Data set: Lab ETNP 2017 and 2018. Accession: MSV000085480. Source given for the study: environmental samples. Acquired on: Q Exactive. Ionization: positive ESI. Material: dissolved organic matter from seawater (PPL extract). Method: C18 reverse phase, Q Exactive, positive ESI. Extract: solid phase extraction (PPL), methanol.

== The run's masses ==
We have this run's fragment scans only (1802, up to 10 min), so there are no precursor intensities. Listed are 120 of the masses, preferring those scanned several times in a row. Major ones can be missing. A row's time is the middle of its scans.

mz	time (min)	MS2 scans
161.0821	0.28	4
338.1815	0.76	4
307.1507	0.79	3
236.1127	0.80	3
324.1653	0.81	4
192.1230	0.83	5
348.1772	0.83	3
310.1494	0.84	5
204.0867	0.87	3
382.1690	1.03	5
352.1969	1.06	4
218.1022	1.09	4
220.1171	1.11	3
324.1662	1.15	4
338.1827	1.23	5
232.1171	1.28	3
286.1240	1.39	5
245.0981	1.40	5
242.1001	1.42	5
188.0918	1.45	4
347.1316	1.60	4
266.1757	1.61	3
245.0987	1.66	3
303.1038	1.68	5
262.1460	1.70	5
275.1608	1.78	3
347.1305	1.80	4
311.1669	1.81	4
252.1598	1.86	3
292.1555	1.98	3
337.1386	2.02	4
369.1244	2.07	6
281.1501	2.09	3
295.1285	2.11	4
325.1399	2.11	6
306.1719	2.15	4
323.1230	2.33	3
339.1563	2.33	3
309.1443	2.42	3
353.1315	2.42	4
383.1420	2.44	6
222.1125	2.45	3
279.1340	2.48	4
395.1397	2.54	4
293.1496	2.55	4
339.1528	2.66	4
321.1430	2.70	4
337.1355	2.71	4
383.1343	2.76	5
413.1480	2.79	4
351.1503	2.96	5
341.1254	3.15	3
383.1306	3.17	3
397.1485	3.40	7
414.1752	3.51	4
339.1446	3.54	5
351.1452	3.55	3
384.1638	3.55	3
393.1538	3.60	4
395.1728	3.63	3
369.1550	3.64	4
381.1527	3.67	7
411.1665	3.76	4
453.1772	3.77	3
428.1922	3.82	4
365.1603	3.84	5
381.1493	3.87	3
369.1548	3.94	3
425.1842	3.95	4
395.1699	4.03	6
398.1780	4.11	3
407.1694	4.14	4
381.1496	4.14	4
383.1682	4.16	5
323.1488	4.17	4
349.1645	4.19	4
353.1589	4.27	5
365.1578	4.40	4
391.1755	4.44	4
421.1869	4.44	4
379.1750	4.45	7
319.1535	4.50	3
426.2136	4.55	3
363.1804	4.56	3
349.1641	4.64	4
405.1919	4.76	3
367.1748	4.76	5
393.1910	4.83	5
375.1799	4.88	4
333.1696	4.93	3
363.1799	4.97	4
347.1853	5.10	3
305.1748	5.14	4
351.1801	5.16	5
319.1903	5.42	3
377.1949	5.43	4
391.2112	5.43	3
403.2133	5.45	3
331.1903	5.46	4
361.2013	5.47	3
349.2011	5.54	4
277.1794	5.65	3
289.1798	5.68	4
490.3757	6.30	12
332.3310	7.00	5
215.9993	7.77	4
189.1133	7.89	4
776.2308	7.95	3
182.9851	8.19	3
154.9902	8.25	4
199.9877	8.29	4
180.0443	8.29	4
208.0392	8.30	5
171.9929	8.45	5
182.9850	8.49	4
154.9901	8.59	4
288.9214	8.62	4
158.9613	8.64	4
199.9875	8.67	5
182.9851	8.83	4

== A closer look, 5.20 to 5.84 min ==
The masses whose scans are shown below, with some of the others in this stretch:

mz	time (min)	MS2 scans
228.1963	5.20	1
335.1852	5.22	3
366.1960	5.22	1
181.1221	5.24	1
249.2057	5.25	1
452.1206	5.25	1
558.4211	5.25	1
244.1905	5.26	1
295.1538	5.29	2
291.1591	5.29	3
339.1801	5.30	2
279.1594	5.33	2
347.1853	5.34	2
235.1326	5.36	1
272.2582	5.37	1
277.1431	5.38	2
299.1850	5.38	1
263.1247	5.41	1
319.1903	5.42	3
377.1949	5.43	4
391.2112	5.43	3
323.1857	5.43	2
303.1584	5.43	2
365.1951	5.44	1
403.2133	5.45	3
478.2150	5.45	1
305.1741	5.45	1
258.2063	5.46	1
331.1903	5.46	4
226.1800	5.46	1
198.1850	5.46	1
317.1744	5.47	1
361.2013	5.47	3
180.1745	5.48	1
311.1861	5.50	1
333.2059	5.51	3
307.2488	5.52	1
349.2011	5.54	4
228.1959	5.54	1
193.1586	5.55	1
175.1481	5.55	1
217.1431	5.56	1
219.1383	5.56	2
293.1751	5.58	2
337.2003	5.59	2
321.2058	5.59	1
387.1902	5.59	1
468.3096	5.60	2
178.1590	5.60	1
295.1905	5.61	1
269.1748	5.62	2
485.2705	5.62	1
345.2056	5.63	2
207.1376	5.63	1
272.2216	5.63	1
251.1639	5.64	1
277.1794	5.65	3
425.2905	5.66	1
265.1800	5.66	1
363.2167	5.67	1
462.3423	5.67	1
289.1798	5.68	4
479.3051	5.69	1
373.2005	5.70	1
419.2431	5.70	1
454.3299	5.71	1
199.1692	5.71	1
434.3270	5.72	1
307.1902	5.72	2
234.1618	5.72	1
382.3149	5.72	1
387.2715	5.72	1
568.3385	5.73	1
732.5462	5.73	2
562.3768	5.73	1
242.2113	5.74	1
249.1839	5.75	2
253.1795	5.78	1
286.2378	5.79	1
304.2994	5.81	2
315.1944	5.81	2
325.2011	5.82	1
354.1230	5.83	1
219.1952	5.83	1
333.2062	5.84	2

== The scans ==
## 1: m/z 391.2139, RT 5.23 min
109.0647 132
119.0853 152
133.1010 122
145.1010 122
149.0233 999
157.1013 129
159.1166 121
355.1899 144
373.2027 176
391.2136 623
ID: C22H31O6+; most likely C22H30O6 as [M+H]+. No structure assigned.
Peak assignments:
  109.0647 = C7H9O+
  119.0853 = C9H11+
  133.1010 = C10H13+
  145.1010 = C11H13+
  149.0233 = C8H5O3+
  157.1013 = C12H13+
  159.1166 = C12H15+
  355.1899 = C22H27O4+
  373.2027 = C22H29O5+
  391.2136 = precursor

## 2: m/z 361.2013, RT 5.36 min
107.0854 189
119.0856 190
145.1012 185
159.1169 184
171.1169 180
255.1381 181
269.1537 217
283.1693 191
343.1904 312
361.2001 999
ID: Composition C21H29O5+; not identified further.
Peak assignments:
  107.0854 = C8H11+
  119.0856 = C9H11+
  145.1012 = C11H13+
  159.1169 = C12H15+
  171.1169 = C13H15+
  255.1381 = C17H19O2+
  269.1537 = C18H21O2+
  283.1693 = C19H23O2+
  343.1904 = C21H27O4+
  361.2001 = precursor

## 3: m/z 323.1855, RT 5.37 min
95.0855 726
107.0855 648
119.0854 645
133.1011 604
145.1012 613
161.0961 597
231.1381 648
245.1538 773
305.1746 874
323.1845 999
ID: C18H27O5+; most likely C18H26O5 as [M+H]+. No structure assigned.
Peak assignments:
  95.0855 = C7H11+
  107.0855 = C8H11+
  119.0854 = C9H11+
  133.1011 = C10H13+
  145.1012 = C11H13+
  161.0961 = C11H13O+
  231.1381 = C15H19O2+
  245.1538 = C16H21O2+
  305.1746 = C18H25O4+
  323.1845 = precursor

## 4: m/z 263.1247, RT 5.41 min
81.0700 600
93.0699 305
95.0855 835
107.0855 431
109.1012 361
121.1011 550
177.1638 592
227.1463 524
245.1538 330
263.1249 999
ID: Tentative composition C13H20NaO4+. Another ion of the same compound would help confirm this.
Peak assignments:
  81.0700 = C6H9+
  93.0699 = C7H9+
  95.0855 = C7H11+
  107.0855 = C8H11+
  109.1012 = C8H13+
  121.1011 = C9H13+
  263.1249 = precursor

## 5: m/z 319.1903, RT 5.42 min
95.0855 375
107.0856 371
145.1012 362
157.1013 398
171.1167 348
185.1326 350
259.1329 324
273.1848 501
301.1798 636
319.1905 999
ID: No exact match. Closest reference: parthenolide, C=C1C(=O)OC2C1CCC(C)=CCCC1(C)OC21 ([M+H]+ 249.1485), shifted by +70.0419 (+C4H6O). 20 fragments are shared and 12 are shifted. So [M+H]+ of C19H26O4. Treat the relationship as a lead only.
Peak assignments:
  95.0855 = C7H11+
  107.0856 = C8H11+
  145.1012 = C11H13+
  157.1013 = C12H13+
  171.1167 = C13H15+
  185.1326 = C14H17+
  259.1329 = C16H19O3+
  273.1848 = C18H25O2+
  301.1798 = C19H25O3+
  319.1905 = precursor

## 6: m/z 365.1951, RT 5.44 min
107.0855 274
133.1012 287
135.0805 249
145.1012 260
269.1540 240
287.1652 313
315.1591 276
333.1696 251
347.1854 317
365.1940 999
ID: Composition C20H29O6+; not identified further.
Peak assignments:
  107.0855 = C8H11+
  133.1012 = C10H13+
  135.0805 = C9H11O+
  145.1012 = C11H13+
  269.1540 = C18H21O2+
  287.1652 = C18H23O3+
  315.1591 = C19H23O4+
  333.1696 = C19H25O5+
  347.1854 = C20H27O5+
  365.1940 = precursor

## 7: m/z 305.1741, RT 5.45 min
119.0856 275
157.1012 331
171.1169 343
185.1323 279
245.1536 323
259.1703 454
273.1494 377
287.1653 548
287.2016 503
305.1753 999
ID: Appears at about the same time as scan 3, and together they fit one molecule, C18H26O5, as [M+H]+ there and [M+H-H2O]+ here. So this ion is probably C18H25O4+.
Peak assignments:
  119.0856 = C9H11+
  157.1012 = C12H13+
  171.1169 = C13H15+
  185.1323 = C14H17+
  245.1536 = C16H21O2+
  259.1703 = C17H23O2+
  273.1494 = C17H21O3+
  287.1653 = C18H23O3+
  305.1753 = precursor

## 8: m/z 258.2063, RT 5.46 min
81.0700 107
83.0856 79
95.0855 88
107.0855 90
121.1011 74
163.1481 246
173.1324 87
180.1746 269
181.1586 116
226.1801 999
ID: C14H28NO3+; most likely C14H27NO3 as [M+H]+. No structure assigned. Class: Fatty Acyls.
Ranked candidates for C14H27NO3 [M+H]+:
  COC(=O)CCCCCCCCCCCC(N)=O (in silico), p=9%
  14-amino-14-oxotetradecanoic acid, NC(=O)CCCCCCCCCCCCC(=O)O (in silico), p=3%
  other, p=88%
Peak assignments:
  81.0700 = C6H9+
  83.0856 = C6H11+
  95.0855 = C7H11+
  107.0855 = C8H11+
  121.1011 = C9H13+
  163.1481 = C12H19+
  173.1324 = C13H17+
  180.1746 = C12H22N+
  181.1586 = C12H21O+
  226.1801 = C13H24NO2+

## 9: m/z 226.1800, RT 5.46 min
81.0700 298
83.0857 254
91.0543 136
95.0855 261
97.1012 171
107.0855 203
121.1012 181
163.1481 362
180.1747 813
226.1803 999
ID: Level 3: related to the [M+H-H2O]+ ion of Brassylic acid, O=C(O)CCCCCCCCCCCC(=O)O, with +HN -O (-0.9840 Da). (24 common, 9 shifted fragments) That gives C13H24NO2+. Likely change: O replaced by NH (such as acid to amide). The link is tentative.
Peak assignments:
  81.0700 = C6H9+
  83.0857 = C6H11+
  91.0543 = C7H7+
  95.0855 = C7H11+
  97.1012 = C7H13+
  107.0855 = C8H11+
  121.1012 = C9H13+
  163.1481 = C12H19+
  180.1747 = C12H22N+
  226.1803 = precursor

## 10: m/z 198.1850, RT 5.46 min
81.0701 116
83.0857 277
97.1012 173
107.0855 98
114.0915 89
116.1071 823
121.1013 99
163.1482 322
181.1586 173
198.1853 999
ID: C12H24NO+; most likely C12H23NO as [M+H]+. No structure assigned.
Peak assignments:
  81.0701 = C6H9+
  83.0857 = C6H11+
  97.1012 = C7H13+
  107.0855 = C8H11+
  114.0915 = C6H12NO+
  116.1071 = C6H14NO+
  121.1013 = C9H13+
  163.1482 = C12H19+
  181.1586 = C12H21O+
  198.1853 = precursor

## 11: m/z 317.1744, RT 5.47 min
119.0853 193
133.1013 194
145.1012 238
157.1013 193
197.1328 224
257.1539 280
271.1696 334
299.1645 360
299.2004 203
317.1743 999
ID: Composition C19H25O4+; not identified further.
Peak assignments:
  119.0853 = C9H11+
  133.1013 = C10H13+
  145.1012 = C11H13+
  157.1013 = C12H13+
  197.1328 = C15H17+
  257.1539 = C17H21O2+
  271.1696 = C18H23O2+
  299.1645 = C19H23O3+
  317.1743 = precursor

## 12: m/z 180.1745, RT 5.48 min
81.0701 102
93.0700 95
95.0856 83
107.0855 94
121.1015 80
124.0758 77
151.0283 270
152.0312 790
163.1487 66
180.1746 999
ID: Tentative composition C12H22N+. May be an in-source fragment.

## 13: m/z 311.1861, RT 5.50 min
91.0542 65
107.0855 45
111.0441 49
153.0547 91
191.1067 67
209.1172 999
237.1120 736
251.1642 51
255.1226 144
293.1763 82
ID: C17H27O5+; most likely C17H26O5 as [M+H]+. No structure assigned.
Peak assignments:
  91.0542 = C7H7+
  107.0855 = C8H11+
  111.0441 = C6H7O2+
  153.0547 = C8H9O3+
  191.1067 = C12H15O2+
  209.1172 = C12H17O3+
  237.1120 = C13H17O4+
  251.1642 = C15H23O3+
  255.1226 = C13H19O5+

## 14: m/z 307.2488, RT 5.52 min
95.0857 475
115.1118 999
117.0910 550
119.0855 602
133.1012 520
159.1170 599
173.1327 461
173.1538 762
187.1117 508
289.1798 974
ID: C16H35O5+; most likely C16H34O5 as [M+H]+. No structure assigned.

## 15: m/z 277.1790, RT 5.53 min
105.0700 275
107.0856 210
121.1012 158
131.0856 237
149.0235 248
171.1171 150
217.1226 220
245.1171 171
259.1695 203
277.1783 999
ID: Composition C17H25O3+; not identified further. A better scan would help confirm this.
Peak assignments:
  105.0700 = C8H9+
  107.0856 = C8H11+
  121.1012 = C9H13+
  131.0856 = C10H11+
  149.0235 = C8H5O3+
  171.1171 = C13H15+
  217.1226 = C14H17O2+
  259.1695 = C17H23O2+
  277.1783 = precursor

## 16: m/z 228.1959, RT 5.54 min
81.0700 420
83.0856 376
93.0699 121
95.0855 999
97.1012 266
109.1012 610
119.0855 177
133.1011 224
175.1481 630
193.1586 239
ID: Composition C13H26NO2+; not identified further. Class: Fatty Acyls.
Peak assignments:
  81.0700 = C6H9+
  83.0856 = C6H11+
  93.0699 = C7H9+
  95.0855 = C7H11+
  97.1012 = C7H13+
  109.1012 = C8H13+
  119.0855 = C9H11+
  133.1011 = C10H13+
  175.1481 = C13H19+
  193.1586 = C13H21O+

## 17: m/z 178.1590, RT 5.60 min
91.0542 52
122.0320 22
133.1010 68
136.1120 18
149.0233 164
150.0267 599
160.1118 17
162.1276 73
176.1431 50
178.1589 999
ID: Composition C12H20N+; not identified further.

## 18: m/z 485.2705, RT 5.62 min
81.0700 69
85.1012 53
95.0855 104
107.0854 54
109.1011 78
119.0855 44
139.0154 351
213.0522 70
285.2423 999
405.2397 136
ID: Tentative composition C21H37N6O7+. The call may need more than this one scan.
Peak assignments:
  81.0700 = C6H9+
  85.1012 = C6H13+
  95.0855 = C7H11+
  107.0854 = C8H11+
  109.1011 = C8H13+
  119.0855 = C9H11+
  213.0522 = C9H5N6O+
  285.2423 = C17H33O3+

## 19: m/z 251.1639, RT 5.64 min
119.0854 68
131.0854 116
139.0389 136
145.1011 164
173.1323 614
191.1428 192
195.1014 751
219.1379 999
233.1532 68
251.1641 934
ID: C15H23O3+; most likely C15H22O3 as [M+H]+. No structure assigned.
Peak assignments:
  119.0854 = C9H11+
  131.0854 = C10H11+
  139.0389 = C7H7O3+
  145.1011 = C11H13+
  173.1323 = C13H17+
  191.1428 = C13H19O+
  195.1014 = C11H15O3+
  219.1379 = C14H19O2+
  233.1532 = C15H21O2+
  251.1641 = precursor

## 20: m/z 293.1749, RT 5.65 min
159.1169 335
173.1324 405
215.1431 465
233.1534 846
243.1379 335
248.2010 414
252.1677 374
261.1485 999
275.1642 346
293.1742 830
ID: Composition C17H25O4+; not identified further.
Peak assignments:
  159.1169 = C12H15+
  173.1324 = C13H17+
  215.1431 = C15H19O+
  233.1534 = C15H21O2+
  243.1379 = C16H19O2+
  261.1485 = C16H21O3+
  275.1642 = C17H23O3+
  293.1742 = precursor

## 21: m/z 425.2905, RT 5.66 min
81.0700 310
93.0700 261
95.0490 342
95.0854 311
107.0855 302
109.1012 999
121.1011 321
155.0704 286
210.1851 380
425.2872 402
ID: C24H41O6+; most likely C24H40O6 as [M+H]+. No structure assigned.
Peak assignments:
  81.0700 = C6H9+
  93.0700 = C7H9+
  95.0490 = C6H7O+
  95.0854 = C7H11+
  107.0855 = C8H11+
  109.1012 = C8H13+
  121.1011 = C9H13+
  155.0704 = C8H11O3+
  425.2872 = precursor

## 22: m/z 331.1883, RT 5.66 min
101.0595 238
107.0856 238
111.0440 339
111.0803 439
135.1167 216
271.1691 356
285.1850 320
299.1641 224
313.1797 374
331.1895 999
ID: Composition C20H27O4+; not identified further.
Peak assignments:
  101.0595 = C5H9O2+
  107.0856 = C8H11+
  111.0440 = C6H7O2+
  111.0803 = C7H11O+
  135.1167 = C10H15+
  271.1691 = C18H23O2+
  285.1850 = C19H25O2+
  299.1641 = C19H23O3+
  313.1797 = C20H25O3+
  331.1895 = precursor

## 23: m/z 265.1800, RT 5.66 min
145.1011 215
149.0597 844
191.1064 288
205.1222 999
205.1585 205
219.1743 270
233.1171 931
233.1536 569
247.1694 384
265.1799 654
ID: C16H25O3+; most likely C16H24O3 as [M+H]+. No structure assigned.
Peak assignments:
  145.1011 = C11H13+
  149.0597 = C9H9O2+
  191.1064 = C12H15O2+
  205.1222 = C13H17O2+
  205.1585 = C14H21O+
  219.1743 = C15H23O+
  233.1536 = C15H21O2+
  247.1694 = C16H23O2+
  265.1799 = precursor

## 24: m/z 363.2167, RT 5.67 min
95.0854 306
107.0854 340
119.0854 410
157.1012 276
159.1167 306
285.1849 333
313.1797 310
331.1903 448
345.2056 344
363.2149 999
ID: C21H31O5+; most likely C21H30O5 as [M+H]+. No structure assigned.
Peak assignments:
  95.0854 = C7H11+
  107.0854 = C8H11+
  119.0854 = C9H11+
  157.1012 = C12H13+
  159.1167 = C12H15+
  285.1849 = C19H25O2+
  313.1797 = C20H25O3+
  331.1903 = C20H27O4+
  345.2056 = C21H29O4+
  363.2149 = precursor

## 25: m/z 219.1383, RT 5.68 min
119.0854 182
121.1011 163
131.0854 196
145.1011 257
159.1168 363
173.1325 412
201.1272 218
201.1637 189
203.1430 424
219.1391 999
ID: Composition C14H19O2+; not identified further.
Peak assignments:
  119.0854 = C9H11+
  121.1011 = C9H13+
  131.0854 = C10H11+
  145.1011 = C11H13+
  159.1168 = C12H15+
  173.1325 = C13H17+
  201.1272 = C14H17O+
  219.1391 = precursor

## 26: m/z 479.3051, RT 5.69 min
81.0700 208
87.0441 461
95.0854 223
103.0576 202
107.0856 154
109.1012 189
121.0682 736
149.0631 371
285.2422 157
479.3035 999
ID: Small ions: 109.1012 C8H13+, 107.0856 C8H11+, 95.0854 C7H11+, 87.0441 C4H7O2+, 81.0700 C6H9+. Tentative formulas, best first: C24H47O7S+ 0.13. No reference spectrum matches.

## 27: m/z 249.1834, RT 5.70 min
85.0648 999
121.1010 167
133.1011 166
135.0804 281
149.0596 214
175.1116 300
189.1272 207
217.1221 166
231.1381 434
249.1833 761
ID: Small ions: 135.0804 C9H11O+, 133.1011 C10H13+, 121.1010 C9H13+, 85.0648 C5H9O+. Formula: undetermined. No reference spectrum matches.

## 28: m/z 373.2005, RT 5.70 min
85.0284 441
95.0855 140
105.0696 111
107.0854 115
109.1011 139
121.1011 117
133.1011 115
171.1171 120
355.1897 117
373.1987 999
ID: Composition C22H29O5+; not identified further.
Peak assignments:
  85.0284 = C4H5O2+
  95.0855 = C7H11+
  105.0696 = C8H9+
  107.0854 = C8H11+
  109.1011 = C8H13+
  121.1011 = C9H13+
  133.1011 = C10H13+
  171.1171 = C13H15+
  355.1897 = C22H27O4+
  373.1987 = precursor

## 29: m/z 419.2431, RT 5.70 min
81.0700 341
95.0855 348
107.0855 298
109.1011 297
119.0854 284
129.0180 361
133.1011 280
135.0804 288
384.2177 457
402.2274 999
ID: Composition C24H35O6+; not identified further.
Peak assignments:
  81.0700 = C6H9+
  95.0855 = C7H11+
  107.0855 = C8H11+
  109.1011 = C8H13+
  119.0854 = C9H11+
  129.0180 = C5H5O4+
  133.1011 = C10H13+
  135.0804 = C9H11O+

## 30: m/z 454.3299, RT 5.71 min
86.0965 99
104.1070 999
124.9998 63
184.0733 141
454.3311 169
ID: Likely the lipid LPC O-14:0 (C22H48NO6P, [M+H]+).
Peak assignments:
  86.0965 = C5H12N+
  104.1070 = C5H14NO+
  124.9998 = C2H6O4P+
  184.0733 = C5H15NO4P+
  454.3311 = precursor

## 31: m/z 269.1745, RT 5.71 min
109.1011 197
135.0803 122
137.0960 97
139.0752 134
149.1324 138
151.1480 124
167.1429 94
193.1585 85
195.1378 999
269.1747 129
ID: C15H25O4+; most likely C15H24O4 as [M+H]+. No structure assigned.
Peak assignments:
  109.1011 = C8H13+
  135.0803 = C9H11O+
  137.0960 = C9H13O+
  139.0752 = C8H11O2+
  149.1324 = C11H17+
  151.1480 = C11H19+
  167.1429 = C11H19O+
  193.1585 = C13H21O+
  195.1378 = C12H19O2+
  269.1747 = precursor

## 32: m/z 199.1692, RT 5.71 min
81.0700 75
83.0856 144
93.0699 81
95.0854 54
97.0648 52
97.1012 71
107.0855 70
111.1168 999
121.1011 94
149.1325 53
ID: Composition C12H23O2+; not identified further.
Peak assignments:
  81.0700 = C6H9+
  83.0856 = C6H11+
  93.0699 = C7H9+
  95.0854 = C7H11+
  97.0648 = C6H9O+
  97.1012 = C7H13+
  107.0855 = C8H11+
  111.1168 = C8H15+
  121.1011 = C9H13+
  149.1325 = C11H17+

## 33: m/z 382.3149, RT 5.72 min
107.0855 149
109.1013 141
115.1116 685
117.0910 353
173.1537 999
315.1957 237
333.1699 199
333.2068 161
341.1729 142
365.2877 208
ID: C19H44NO6+; most likely C19H40O6 as [M+NH4]+. No structure assigned.
Peak assignments:
  107.0855 = C8H11+
  109.1013 = C8H13+
  115.1116 = C7H15O+
  117.0910 = C6H13O2+
  173.1537 = C10H21O2+

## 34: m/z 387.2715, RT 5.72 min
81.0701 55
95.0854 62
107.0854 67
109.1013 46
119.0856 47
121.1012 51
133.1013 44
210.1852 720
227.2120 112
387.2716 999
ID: Elutes with scan 33, and together they fit one molecule, C19H40O6, as [M+NH4]+ there and [M+Na]+ here. From this scan alone: Small ions: 133.1013 C10H13+, 121.1012 C9H13+, 119.0856 C9H11+, 109.1013 C8H13+, 107.0854 C8H11+, 95.0854 C7H11+, 81.0701 C6H9+. Formula: undetermined. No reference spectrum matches.

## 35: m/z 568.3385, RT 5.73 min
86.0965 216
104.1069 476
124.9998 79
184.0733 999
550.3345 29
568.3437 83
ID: Fragments are those of a lysophosphatidylcholine. Mass fits LPC 22:6, C30H50NO7P, as [M+H]+.
Peak assignments:
  86.0965 = C5H12N+
  104.1069 = C5H14NO+
  124.9998 = C2H6O4P+
  184.0733 = C5H15NO4P+
  568.3437 = precursor

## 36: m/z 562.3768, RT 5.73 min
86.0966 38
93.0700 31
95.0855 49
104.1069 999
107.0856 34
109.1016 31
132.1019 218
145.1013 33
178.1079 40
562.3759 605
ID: [M+H]+ of C32H51NO7; a weak lead is LDGCC 22:6, CCC=CCC=CCC=CCC=CCC=CCC=CCCC(=O)OCC(O)COC(OCC[N+](C)(C)C)C(=O)[O-] or something close to it.
Peak assignments:
  95.0855 = C7H11+
  104.1069 = C5H14NO+
  132.1019 = C6H14NO2+
  562.3759 = precursor

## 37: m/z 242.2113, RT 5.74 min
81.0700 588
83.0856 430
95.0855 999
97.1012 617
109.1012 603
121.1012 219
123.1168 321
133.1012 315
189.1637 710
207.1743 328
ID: Composition C14H28NO2+; not identified further.
Peak assignments:
  81.0700 = C6H9+
  83.0856 = C6H11+
  95.0855 = C7H11+
  97.1012 = C7H13+
  109.1012 = C8H13+
  121.1012 = C9H13+
  123.1168 = C9H15+
  133.1012 = C10H13+
  189.1637 = C14H21+
  207.1743 = C14H23O+

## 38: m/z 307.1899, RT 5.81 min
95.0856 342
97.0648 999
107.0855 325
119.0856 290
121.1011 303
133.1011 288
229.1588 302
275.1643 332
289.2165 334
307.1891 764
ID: Composition C18H27O4+; not identified further.
Peak assignments:
  95.0856 = C7H11+
  97.0648 = C6H9O+
  107.0855 = C8H11+
  119.0856 = C9H11+
  121.1011 = C9H13+
  133.1011 = C10H13+
  229.1588 = C16H21O+
  275.1643 = C17H23O3+
  307.1891 = precursor

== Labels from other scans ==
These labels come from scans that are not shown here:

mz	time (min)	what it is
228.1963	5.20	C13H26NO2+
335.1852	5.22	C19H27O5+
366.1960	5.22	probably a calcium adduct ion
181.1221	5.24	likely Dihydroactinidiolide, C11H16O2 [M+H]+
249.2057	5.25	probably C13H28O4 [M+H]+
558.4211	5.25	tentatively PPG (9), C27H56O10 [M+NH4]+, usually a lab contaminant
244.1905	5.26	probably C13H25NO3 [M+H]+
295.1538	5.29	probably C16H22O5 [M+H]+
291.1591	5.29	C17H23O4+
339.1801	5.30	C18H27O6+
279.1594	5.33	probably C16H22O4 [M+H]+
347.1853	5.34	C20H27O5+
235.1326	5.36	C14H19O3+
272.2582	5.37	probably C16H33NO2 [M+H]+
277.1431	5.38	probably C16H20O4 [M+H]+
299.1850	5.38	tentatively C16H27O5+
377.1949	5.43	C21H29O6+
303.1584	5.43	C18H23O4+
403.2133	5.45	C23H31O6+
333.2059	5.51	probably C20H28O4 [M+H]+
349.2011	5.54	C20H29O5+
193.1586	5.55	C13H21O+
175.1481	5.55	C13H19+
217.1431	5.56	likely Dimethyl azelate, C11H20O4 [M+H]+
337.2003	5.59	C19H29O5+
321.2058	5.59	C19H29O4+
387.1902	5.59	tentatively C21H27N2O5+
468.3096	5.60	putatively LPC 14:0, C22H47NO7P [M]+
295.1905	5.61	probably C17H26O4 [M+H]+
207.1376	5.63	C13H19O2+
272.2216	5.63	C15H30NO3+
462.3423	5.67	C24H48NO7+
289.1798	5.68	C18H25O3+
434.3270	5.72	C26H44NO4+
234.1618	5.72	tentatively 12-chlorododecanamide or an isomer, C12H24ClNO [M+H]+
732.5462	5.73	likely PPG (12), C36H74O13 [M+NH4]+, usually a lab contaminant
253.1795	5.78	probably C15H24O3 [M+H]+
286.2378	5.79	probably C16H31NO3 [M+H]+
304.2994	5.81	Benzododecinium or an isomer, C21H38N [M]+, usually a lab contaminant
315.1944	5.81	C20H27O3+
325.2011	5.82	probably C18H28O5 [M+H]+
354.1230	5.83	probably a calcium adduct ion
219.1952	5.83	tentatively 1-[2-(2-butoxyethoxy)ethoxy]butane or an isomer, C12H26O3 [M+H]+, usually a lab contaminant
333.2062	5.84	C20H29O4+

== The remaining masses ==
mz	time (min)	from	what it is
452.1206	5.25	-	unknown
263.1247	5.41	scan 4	tentatively C13H20NaO4+
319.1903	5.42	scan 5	probably C19H26O4 [M+H]+
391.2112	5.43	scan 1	probably C22H30O6 [M+H]+
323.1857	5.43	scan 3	probably C18H26O5 [M+H]+
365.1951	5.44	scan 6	C20H29O6+
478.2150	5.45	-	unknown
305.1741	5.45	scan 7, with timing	probably [M+H-H2O]+ of the molecule that gives 323.1857 (C18H26O5)
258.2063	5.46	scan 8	probably C14H27NO3 [M+H]+
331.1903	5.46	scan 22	C20H27O4+
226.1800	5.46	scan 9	C13H24NO2+
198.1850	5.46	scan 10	probably C12H23NO [M+H]+
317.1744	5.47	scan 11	C19H25O4+
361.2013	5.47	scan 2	C21H29O5+
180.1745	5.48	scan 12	tentatively C12H22N+
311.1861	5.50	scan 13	probably C17H26O5 [M+H]+
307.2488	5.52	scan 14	probably C16H34O5 [M+H]+
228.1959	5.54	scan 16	C13H26NO2+
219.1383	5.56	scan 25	C14H19O2+
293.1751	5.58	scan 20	C17H25O4+
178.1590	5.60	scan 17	probably C12H20N+
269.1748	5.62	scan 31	probably C15H24O4 [M+H]+
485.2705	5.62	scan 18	tentatively C21H37N6O7+
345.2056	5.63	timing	probably [M+H-H2O]+ of the molecule that gives 363.2167 (C21H30O5)
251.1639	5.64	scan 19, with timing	probably [M+H-H2O]+ of the molecule that gives 269.1748 (C15H24O4)
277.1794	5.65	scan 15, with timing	probably [M+H-H2O]+ of the molecule that gives 295.1905 (C17H26O4)
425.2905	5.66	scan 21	probably C24H40O6 [M+H]+
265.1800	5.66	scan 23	probably C16H24O3 [M+H]+
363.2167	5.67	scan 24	probably C21H30O5 [M+H]+
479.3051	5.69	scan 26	unknown
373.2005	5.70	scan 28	C22H29O5+
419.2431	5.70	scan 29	C24H35O6+
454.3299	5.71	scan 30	likely LPC O-14:0, C22H48NO6P [M+H]+
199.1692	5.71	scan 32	C12H23O2+
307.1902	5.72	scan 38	C18H27O4+
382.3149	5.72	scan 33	probably C19H40O6 [M+NH4]+
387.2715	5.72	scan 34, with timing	probably [M+Na]+ of the molecule that gives 382.3149 (C19H40O6)
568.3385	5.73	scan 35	LPC 22:6, C30H50NO7P [M+H]+
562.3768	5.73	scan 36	tentatively LDGCC 22:6 or an isomer, C32H51NO7 [M+H]+
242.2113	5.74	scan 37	C14H28NO2+
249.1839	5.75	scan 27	unknown

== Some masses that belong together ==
- At 5.43 min, 2 masses probably come from one molecule, C18H26O5: 323.1857 [M+H]+ and 305.1741 [M+H-H2O]+.
- At 5.61 min, 2 masses probably come from one molecule, C17H26O4: 295.1905 [M+H]+ and 277.1794 [M+H-H2O]+.
- At 5.62 min, 2 masses probably come from one molecule, C15H24O4: 269.1748 [M+H]+ and 251.1639 [M+H-H2O]+.
- At 5.67 min, 2 masses probably come from one molecule, C21H30O5: 363.2167 [M+H]+ and 345.2056 [M+H-H2O]+.
- At 5.72 min, 2 masses probably come from one molecule, C19H40O6: 382.3149 [M+NH4]+ and 387.2715 [M+Na]+.